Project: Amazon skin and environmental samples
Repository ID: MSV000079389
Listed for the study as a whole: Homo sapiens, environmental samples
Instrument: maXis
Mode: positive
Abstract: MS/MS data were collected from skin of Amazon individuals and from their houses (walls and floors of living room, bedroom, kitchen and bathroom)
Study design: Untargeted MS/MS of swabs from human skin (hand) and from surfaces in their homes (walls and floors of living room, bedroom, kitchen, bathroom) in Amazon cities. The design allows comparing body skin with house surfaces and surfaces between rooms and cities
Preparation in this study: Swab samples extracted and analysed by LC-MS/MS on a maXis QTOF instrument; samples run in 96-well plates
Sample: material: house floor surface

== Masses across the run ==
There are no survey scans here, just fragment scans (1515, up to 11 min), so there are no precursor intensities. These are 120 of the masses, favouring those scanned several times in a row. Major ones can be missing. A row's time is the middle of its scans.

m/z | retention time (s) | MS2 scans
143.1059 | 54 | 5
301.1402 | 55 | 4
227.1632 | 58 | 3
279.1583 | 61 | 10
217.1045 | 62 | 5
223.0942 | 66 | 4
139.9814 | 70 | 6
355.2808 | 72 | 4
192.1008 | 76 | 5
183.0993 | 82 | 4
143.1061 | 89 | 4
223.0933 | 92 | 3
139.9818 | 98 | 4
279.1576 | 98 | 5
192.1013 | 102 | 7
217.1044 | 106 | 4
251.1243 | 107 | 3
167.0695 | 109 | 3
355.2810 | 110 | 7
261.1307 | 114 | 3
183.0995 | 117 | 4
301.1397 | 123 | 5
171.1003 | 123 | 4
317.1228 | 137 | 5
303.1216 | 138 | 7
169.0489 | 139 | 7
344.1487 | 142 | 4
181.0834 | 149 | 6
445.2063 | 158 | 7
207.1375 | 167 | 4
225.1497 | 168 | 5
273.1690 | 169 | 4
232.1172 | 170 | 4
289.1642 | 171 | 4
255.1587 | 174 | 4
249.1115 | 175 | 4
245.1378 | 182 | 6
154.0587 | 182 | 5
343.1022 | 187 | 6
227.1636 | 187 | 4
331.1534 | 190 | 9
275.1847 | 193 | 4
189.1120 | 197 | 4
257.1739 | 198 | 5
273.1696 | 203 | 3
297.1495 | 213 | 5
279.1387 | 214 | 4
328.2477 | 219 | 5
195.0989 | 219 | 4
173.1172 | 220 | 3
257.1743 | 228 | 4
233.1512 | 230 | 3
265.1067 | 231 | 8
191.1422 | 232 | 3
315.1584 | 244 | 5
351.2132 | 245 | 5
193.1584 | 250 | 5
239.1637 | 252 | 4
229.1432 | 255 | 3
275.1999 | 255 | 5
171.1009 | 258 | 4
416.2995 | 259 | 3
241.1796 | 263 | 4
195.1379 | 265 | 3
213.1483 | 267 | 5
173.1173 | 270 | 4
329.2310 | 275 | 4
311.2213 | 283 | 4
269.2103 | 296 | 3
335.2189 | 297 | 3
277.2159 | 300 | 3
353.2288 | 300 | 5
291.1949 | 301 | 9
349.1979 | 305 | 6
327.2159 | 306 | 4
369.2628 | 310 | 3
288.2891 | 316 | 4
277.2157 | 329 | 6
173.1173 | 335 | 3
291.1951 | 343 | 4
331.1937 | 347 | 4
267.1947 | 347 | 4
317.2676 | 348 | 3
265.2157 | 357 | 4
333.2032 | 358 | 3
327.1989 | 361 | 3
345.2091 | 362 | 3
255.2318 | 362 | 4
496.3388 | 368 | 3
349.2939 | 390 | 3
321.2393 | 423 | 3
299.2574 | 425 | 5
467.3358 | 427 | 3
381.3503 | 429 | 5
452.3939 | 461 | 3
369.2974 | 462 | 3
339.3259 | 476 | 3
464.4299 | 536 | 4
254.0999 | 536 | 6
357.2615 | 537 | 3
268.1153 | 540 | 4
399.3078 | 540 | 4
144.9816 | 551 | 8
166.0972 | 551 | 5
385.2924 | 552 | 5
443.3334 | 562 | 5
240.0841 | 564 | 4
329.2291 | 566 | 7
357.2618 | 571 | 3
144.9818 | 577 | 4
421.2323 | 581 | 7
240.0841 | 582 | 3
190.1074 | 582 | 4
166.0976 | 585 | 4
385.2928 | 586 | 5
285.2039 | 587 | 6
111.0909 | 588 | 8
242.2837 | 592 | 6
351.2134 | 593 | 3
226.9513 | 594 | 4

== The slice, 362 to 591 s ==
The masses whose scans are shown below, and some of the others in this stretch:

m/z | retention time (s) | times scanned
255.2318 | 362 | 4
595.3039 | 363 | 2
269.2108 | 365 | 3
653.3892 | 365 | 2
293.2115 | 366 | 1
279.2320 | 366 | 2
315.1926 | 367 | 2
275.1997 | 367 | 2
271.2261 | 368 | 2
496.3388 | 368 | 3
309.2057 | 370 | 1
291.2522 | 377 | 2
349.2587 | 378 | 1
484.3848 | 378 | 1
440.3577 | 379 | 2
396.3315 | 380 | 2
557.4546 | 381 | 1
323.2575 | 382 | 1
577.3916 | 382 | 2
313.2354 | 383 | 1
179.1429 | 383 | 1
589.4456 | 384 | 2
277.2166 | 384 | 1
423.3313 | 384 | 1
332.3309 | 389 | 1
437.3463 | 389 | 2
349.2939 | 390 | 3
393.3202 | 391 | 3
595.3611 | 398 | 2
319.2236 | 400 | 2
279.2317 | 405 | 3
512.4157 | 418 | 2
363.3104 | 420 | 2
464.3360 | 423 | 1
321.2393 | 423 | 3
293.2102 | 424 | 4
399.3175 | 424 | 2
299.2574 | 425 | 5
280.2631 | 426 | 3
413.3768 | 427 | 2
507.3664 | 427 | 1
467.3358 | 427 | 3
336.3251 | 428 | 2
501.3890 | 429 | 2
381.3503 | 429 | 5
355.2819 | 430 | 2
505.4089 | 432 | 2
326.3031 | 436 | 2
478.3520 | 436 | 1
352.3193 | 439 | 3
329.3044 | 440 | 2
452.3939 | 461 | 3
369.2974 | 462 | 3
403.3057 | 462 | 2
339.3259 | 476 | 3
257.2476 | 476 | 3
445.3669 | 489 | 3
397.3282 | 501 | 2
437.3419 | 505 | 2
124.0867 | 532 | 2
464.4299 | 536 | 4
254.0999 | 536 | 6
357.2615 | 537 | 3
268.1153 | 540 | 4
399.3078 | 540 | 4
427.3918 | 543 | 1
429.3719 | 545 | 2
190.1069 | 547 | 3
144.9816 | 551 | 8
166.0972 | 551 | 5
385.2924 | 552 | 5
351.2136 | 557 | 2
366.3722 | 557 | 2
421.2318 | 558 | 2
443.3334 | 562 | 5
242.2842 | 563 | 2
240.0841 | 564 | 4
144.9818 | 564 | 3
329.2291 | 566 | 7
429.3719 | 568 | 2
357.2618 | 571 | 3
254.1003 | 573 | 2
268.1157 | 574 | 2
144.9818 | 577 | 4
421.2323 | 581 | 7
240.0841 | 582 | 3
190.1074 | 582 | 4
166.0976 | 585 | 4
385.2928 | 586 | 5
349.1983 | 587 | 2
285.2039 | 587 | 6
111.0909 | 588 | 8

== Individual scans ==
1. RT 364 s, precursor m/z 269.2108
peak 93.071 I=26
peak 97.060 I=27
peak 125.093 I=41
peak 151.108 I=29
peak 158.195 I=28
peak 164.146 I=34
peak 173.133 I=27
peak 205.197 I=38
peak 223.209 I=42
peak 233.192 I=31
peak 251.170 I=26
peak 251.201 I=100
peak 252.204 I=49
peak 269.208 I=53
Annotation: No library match. Formula: undetermined. Mass differences fit H2O to 251.201.

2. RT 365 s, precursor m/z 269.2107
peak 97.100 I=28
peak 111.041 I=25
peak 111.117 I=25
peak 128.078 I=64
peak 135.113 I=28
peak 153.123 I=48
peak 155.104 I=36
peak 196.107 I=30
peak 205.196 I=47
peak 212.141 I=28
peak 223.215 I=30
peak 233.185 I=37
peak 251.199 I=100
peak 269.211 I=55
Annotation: Best ion formula, uncertain: C16H29O3+. Some main peaks are unassigned, so the spectrum may be mixed.

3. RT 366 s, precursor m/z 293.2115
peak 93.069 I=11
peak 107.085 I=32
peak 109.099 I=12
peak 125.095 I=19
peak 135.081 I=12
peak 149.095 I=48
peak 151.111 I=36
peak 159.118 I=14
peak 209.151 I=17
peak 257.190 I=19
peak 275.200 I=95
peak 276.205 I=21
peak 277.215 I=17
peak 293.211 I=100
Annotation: Composition C18H29O3+; not identified further.

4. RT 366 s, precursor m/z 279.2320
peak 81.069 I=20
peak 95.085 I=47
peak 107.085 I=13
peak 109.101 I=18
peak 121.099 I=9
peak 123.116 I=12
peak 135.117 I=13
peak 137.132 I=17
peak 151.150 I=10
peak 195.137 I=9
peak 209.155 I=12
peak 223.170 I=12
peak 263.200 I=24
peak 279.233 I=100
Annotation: Likely the lipid FA 18:3 (C18H30O2, [M+H]+).

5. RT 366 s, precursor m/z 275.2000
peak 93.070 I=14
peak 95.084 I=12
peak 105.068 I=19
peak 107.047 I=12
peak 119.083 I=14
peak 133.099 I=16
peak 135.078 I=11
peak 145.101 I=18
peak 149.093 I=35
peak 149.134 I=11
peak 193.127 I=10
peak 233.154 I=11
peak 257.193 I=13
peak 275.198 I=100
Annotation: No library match. Formula: undetermined. Low-mass fragments fit 145.101 C11H13+, 93.070 C7H9+.

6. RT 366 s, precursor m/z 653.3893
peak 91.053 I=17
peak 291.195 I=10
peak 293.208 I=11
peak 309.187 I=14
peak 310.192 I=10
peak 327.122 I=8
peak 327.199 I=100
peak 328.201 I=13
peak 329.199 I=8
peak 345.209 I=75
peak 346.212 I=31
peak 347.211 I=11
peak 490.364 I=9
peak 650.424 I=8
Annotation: Composition C36H61O6S2+; not identified further. A better scan would help confirm this.

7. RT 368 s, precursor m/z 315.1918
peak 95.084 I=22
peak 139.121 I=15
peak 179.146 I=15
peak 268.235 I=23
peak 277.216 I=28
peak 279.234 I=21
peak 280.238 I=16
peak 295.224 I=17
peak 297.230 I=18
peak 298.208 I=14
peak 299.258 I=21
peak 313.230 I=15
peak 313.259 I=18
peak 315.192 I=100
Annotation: Best ion formula, uncertain: C18H28NaO3+. This ion alone may not settle the call. Some main peaks are unassigned, so the spectrum may be mixed.

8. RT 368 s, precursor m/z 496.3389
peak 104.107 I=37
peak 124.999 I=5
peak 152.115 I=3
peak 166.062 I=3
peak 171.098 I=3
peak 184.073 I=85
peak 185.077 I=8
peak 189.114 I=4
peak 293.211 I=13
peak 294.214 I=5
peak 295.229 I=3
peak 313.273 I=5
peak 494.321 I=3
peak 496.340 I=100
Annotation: Fragments are those of a lysophosphatidylcholine. Mass fits LPC 16:0, C24H50NO7P, as [M+H]+.

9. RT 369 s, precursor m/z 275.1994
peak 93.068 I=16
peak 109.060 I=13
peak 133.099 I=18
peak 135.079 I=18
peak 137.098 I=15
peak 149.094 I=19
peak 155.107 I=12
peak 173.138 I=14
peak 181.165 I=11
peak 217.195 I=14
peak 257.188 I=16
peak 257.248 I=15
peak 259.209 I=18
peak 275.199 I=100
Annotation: Best ion formula, uncertain: C18H27O2+. A better scan would help confirm this. Some main peaks are unassigned, so the spectrum may be mixed.

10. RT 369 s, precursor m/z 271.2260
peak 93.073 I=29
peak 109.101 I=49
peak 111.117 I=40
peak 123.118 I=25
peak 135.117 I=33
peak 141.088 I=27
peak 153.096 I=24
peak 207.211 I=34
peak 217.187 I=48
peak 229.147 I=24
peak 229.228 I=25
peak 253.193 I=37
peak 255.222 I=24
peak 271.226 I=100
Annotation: Composition C16H31O3+; not identified further. A better scan would help confirm this. Some main peaks are unassigned, so the spectrum may be mixed.

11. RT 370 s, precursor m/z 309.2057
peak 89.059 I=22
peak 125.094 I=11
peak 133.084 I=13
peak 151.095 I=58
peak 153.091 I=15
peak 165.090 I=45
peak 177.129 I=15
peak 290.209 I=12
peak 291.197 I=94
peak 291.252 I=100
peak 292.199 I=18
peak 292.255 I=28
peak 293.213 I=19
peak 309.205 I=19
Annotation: Composition C18H29O4+; not identified further. A better scan would help confirm this. Some main peaks are unassigned, so the spectrum may be mixed.

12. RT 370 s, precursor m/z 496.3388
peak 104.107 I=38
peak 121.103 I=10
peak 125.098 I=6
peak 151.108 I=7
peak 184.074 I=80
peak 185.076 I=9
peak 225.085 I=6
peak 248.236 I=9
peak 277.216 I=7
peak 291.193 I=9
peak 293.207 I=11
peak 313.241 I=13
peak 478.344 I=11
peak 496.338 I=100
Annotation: Level 3: LPC 16:0 | C24H50NO7P | [M+H]+.

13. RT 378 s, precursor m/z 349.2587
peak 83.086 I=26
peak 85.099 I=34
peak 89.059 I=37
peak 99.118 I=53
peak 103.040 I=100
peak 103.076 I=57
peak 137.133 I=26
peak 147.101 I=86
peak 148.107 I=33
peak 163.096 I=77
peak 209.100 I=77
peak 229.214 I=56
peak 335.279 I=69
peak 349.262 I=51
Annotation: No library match. Formula: undetermined. Low-mass fragments fit 137.133 C10H17+, 103.040 C4H7O3+, 99.118 C7H15+, 89.059 C4H9O2+, 83.086 C6H11+.

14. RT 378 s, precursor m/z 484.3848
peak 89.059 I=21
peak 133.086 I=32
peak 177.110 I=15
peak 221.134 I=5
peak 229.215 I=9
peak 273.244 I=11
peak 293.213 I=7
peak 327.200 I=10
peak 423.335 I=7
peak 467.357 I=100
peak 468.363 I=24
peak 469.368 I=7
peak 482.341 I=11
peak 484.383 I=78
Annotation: Best ion formula, uncertain: C24H54NO8+. This ion alone may not settle the call.

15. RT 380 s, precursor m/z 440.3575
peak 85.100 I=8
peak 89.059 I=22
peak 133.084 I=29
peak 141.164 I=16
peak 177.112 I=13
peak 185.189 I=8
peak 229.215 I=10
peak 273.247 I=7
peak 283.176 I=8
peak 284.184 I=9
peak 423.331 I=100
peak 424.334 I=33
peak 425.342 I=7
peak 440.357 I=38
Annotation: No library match. Formula: undetermined. Mass differences fit NH3 to 423.331. Low-mass fragments fit 141.164 C10H21+, 89.059 C4H9O2+, 85.100 C6H13+.

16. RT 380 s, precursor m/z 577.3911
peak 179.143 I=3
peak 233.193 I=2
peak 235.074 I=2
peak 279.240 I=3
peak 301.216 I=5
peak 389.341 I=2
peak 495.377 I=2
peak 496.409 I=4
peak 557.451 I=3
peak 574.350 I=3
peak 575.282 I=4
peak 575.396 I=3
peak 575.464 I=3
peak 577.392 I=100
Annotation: Best ion formula, uncertain: C28H58NaO10+. This ion alone may not settle the call.

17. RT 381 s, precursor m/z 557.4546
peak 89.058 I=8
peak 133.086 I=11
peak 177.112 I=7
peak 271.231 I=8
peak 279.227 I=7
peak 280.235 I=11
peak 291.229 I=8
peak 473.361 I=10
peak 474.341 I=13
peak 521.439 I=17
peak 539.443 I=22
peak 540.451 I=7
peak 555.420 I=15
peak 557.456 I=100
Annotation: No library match. Formula: undetermined. Mass differences fit H2O to 539.443.

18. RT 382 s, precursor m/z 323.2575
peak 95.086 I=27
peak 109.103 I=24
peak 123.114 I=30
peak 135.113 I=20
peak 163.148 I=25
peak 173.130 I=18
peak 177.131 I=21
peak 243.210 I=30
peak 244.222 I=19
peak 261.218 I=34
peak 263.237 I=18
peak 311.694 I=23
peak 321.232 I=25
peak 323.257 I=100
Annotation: Best ion formula, uncertain: C20H35O3+. Some main peaks are unassigned, so the spectrum may be mixed.

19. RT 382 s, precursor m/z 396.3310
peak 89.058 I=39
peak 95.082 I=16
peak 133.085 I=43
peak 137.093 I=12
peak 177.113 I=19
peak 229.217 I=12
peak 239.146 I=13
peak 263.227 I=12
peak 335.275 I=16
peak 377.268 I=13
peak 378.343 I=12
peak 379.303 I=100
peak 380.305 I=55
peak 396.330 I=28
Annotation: Best ion formula, uncertain: C20H46NO6+. A better scan would help confirm this.

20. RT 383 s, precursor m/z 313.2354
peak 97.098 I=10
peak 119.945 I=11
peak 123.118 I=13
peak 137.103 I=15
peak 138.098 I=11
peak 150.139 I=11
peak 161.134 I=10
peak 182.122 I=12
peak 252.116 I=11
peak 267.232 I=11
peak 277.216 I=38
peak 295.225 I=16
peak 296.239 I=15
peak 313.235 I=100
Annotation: Best ion formula, uncertain: C18H33O4+. A better scan would help confirm this.

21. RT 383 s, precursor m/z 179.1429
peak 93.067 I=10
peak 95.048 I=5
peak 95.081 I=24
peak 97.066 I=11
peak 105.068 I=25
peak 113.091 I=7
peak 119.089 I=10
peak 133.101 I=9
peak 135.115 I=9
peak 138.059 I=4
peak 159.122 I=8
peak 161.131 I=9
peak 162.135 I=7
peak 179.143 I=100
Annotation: Composition C12H19O+; not identified further. A better scan would help confirm this.

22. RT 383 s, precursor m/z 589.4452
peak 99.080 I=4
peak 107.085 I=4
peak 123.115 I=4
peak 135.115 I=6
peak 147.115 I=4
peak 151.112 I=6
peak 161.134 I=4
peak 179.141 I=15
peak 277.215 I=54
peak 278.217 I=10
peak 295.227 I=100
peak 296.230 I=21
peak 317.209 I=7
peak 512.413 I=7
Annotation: Best ion formula, uncertain: C36H61O6+. This ion alone may not settle the call.

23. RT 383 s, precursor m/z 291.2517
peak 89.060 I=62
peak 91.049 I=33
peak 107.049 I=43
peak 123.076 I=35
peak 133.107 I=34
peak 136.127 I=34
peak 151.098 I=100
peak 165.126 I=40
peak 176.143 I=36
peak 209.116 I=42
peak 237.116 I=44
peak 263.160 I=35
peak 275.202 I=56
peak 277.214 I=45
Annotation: Best ion formula, uncertain: C16H35O4+. A better scan would help confirm this. Some main peaks are unassigned, so the spectrum may be mixed.

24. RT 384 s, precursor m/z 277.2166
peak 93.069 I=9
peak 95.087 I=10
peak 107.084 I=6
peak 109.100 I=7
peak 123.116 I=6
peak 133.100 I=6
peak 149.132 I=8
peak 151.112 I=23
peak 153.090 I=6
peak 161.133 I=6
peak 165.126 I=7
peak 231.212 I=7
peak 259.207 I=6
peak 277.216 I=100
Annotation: Tentatively the lipid FA 18:3;O (C18H30O3, [M+H-H2O]+).

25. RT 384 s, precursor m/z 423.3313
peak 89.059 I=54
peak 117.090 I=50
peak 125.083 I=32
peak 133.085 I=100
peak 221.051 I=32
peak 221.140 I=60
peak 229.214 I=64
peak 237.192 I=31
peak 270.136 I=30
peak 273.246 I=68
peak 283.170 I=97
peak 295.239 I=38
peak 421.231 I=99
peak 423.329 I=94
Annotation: Best ion formula, uncertain: C22H47O7+. Some main peaks are unassigned, so the spectrum may be mixed.

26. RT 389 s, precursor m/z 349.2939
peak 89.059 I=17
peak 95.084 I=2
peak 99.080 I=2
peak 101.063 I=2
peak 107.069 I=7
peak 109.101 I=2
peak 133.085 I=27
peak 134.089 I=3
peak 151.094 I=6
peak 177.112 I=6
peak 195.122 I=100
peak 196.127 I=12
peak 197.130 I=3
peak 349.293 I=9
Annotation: Likely formula C19H40O5 ([M+H]+, ion C19H41O5+). Likely class: Organooxygen compounds.
Structure candidates for C19H40O5 [M+H]+, most likely first: 2-[2-[2-(2-undecoxyethoxy)ethoxy]ethoxy]ethanol, CCCCCCCCCCCOCCOCCOCCOCCO 0.07; 2-[2-[2-(2-undecan-2-yloxyethoxy)ethoxy]ethoxy]ethanol, CCCCCCCCCC(C)OCCOCCOCCOCCO 0.06; other 0.87

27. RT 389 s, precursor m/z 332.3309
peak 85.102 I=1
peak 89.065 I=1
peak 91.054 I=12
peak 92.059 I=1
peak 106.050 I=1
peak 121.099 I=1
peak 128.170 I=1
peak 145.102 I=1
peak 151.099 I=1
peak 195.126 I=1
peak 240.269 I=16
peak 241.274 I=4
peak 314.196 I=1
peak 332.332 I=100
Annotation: [M]+ of C23H42N: Benzyl-dimethyl-tetradecylammonium, CCCCCCCCCCCCCC[N+](C)(C)Cc1ccccc1, or an isomer much like it. Likely class: Benzene and substituted derivatives.

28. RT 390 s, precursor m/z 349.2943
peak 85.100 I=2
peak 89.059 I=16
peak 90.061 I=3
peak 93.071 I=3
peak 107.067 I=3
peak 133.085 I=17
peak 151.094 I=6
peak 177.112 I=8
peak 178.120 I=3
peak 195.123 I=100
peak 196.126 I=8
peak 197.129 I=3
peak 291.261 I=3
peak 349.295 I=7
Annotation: Likely formula C19H40O5 ([M+H]+, ion C19H41O5+). Likely class: Organooxygen compounds.
Structure candidates for C19H40O5 [M+H]+, most likely first: 2-[2-[2-(2-undecoxyethoxy)ethoxy]ethoxy]ethanol, CCCCCCCCCCCOCCOCCOCCOCCO 0.07; 2-[2-[2-(2-undecan-2-yloxyethoxy)ethoxy]ethoxy]ethanol, CCCCCCCCCC(C)OCCOCCOCCOCCO 0.06; other 0.87

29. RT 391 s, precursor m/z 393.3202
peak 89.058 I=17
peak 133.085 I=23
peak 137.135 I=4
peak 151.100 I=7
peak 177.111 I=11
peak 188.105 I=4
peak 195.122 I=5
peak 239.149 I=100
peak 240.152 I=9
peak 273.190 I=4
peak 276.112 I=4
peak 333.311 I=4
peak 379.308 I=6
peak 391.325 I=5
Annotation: Likely formula C21H44O6 ([M+H]+, ion C21H45O6+). Likely class: Organooxygen compounds.
Structure candidates for C21H44O6 [M+H]+, most likely first: 2-[2-[2-[2-(2-undecoxyethoxy)ethoxy]ethoxy]ethoxy]ethanol, CCCCCCCCCCCOCCOCCOCCOCCOCCO 0.18; CCCCCCCCCC(C)OCCOCCOCCOCCOCCO 0.12; other 0.70

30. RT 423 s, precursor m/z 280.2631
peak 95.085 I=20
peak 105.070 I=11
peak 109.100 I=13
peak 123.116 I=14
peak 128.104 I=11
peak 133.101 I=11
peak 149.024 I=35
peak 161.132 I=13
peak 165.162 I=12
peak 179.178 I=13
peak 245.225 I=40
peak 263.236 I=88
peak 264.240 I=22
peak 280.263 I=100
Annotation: Composition C18H34NO+; not identified further.

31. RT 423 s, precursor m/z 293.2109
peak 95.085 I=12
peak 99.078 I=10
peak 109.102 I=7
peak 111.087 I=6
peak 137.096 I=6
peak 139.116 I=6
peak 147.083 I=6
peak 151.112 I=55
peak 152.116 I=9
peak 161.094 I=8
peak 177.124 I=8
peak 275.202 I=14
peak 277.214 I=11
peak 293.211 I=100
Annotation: Composition C18H29O3+; not identified further.

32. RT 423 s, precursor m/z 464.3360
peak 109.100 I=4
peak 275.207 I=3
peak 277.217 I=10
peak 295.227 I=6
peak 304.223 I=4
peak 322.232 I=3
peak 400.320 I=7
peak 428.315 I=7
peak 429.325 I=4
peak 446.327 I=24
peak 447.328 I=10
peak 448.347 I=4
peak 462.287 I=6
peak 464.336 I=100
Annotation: Best ion formula, uncertain: C27H46NO5+.
Structure candidates for C27H45NO5 [M+H]+, most likely first: CC1CCC2N(C1)CC1C(C(O)CC3(O)C1CC1C3CC(O)C3CC(O)CCC31C)C2(C)O 0.29; other 0.71

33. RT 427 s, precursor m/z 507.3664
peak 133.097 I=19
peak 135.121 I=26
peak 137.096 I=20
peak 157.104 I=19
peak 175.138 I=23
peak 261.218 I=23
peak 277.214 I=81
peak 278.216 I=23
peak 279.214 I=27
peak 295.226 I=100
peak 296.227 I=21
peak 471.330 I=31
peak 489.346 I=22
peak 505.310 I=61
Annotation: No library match. Formula: undetermined.

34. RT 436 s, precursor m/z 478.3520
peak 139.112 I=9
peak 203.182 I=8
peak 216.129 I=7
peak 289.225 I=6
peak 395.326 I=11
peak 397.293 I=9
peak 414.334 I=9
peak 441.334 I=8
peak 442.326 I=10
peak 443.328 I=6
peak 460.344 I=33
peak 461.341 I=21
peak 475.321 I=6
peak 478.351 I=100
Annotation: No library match. Formula: undetermined. Mass differences fit CH2O2 + H2O to 414.334.

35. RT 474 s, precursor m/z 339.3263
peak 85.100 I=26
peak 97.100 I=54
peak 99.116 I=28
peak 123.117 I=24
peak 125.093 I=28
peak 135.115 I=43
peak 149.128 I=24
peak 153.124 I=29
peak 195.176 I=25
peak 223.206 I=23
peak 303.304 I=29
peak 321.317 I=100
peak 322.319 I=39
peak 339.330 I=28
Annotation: Composition C22H43O2+; not identified further.

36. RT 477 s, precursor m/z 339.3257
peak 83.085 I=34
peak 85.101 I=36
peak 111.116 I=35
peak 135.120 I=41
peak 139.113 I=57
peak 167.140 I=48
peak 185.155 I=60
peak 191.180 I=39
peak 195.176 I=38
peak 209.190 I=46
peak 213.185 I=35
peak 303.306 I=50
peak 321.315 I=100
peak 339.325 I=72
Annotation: Composition C22H43O2+; not identified further. Likely class: Fatty Acyls.

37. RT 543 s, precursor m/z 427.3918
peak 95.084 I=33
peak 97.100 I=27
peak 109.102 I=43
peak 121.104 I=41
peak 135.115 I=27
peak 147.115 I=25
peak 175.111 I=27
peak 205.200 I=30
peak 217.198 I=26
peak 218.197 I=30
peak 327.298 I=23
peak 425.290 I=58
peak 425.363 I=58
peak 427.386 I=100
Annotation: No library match. Formula: undetermined. Low-mass fragments fit 109.102 C8H13+.

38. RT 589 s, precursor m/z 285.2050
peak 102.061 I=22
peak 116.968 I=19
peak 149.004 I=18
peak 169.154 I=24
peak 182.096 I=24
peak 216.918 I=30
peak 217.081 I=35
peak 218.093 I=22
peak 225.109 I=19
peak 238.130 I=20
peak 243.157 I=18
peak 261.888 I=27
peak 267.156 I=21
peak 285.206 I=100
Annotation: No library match. Formula: undetermined. Mass differences fit C3H6 to 243.157.

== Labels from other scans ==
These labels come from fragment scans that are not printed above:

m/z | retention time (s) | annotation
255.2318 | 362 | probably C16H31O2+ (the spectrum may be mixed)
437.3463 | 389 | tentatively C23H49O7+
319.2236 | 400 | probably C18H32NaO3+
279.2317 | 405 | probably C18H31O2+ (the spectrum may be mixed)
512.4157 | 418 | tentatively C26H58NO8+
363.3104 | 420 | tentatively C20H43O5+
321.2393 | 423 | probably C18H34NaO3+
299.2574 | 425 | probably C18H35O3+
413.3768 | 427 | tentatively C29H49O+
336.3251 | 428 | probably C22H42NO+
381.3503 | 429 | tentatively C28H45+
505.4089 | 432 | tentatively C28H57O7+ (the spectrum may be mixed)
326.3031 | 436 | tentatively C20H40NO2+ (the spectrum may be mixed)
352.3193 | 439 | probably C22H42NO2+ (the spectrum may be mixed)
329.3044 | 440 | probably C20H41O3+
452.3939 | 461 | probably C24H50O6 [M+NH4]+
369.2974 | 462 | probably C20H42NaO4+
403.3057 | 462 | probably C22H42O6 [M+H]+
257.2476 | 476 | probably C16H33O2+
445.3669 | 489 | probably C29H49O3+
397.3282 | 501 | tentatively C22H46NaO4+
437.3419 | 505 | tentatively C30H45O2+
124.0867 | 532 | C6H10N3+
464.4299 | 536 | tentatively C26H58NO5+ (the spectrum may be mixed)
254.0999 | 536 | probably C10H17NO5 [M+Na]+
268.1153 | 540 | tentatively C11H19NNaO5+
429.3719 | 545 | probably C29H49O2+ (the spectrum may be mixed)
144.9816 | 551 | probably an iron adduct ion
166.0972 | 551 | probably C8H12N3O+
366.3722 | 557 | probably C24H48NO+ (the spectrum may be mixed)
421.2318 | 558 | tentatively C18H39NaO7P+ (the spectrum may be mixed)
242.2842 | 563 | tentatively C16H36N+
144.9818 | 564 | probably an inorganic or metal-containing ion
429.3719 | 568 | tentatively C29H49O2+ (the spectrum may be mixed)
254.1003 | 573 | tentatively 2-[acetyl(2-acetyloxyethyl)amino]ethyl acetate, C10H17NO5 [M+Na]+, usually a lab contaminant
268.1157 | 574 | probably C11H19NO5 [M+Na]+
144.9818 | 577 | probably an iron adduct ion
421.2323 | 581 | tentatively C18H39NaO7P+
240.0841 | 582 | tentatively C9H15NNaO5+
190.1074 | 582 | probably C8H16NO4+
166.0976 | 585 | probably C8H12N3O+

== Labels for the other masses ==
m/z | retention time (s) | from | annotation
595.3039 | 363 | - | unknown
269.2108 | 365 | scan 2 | tentatively C16H29O3+ (the spectrum may be mixed)
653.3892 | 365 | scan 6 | probably C36H61O6S2+
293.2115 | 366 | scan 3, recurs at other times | C18H29O3+ (perhaps background, or a peak's tail)
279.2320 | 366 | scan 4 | likely FA 18:3, C18H30O2 [M+H]+
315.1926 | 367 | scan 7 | tentatively C18H28NaO3+ (the spectrum may be mixed)
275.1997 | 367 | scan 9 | tentatively C18H27O2+ (the spectrum may be mixed)
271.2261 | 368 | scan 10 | probably C16H31O3+ (the spectrum may be mixed)
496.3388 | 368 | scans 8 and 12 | LPC 16:0, C24H50NO7P [M+H]+
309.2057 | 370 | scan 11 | probably C18H29O4+ (the spectrum may be mixed)
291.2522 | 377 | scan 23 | tentatively C16H35O4+ (the spectrum may be mixed)
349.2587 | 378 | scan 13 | unknown
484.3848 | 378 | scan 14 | tentatively C24H54NO8+
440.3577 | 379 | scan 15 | unknown
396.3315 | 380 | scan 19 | tentatively C20H46NO6+
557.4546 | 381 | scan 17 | unknown
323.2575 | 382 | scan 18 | tentatively C20H35O3+ (the spectrum may be mixed)
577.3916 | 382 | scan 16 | tentatively C28H58NaO10+
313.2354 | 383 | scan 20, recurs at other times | tentatively C18H33O4+ (perhaps background, or a peak's tail)
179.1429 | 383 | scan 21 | probably C12H19O+
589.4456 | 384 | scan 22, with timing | probably [2M+H]+ of the molecule that gives 277.2166 (tentatively FA 18:3;O)
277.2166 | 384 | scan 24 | tentatively FA 18:3;O, C18H30O3 [M+H-H2O]+
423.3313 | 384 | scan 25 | tentatively C22H47O7+ (the spectrum may be mixed)
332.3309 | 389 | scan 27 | Benzyl-dimethyl-tetradecylammonium or an isomer, C23H42N [M]+, usually a lab contaminant
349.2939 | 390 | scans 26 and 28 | probably C19H40O5 [M+H]+
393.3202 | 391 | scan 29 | probably C21H44O6 [M+H]+
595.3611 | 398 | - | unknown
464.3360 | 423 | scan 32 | tentatively C27H46NO5+
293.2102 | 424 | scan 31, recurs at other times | C18H29O3+ (perhaps background, or a peak's tail)
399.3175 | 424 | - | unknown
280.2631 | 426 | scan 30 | C18H34NO+
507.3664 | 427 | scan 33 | unknown
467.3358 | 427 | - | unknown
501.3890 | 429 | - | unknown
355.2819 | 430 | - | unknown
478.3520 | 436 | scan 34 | unknown
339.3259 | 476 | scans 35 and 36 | C22H43O2+
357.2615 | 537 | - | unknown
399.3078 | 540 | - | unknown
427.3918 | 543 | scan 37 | unknown
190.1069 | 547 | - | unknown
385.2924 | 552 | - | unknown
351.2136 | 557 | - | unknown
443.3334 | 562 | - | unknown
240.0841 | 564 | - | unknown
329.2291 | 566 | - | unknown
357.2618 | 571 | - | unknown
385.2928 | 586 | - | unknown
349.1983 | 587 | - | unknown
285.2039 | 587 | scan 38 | unknown
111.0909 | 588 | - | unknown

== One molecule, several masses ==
- At 384 s, 2 masses probably come from one molecule, tentatively FA 18:3;O (C18H30O3): 277.2166 [M+H-H2O]+ and 589.4456 [2M+H]+.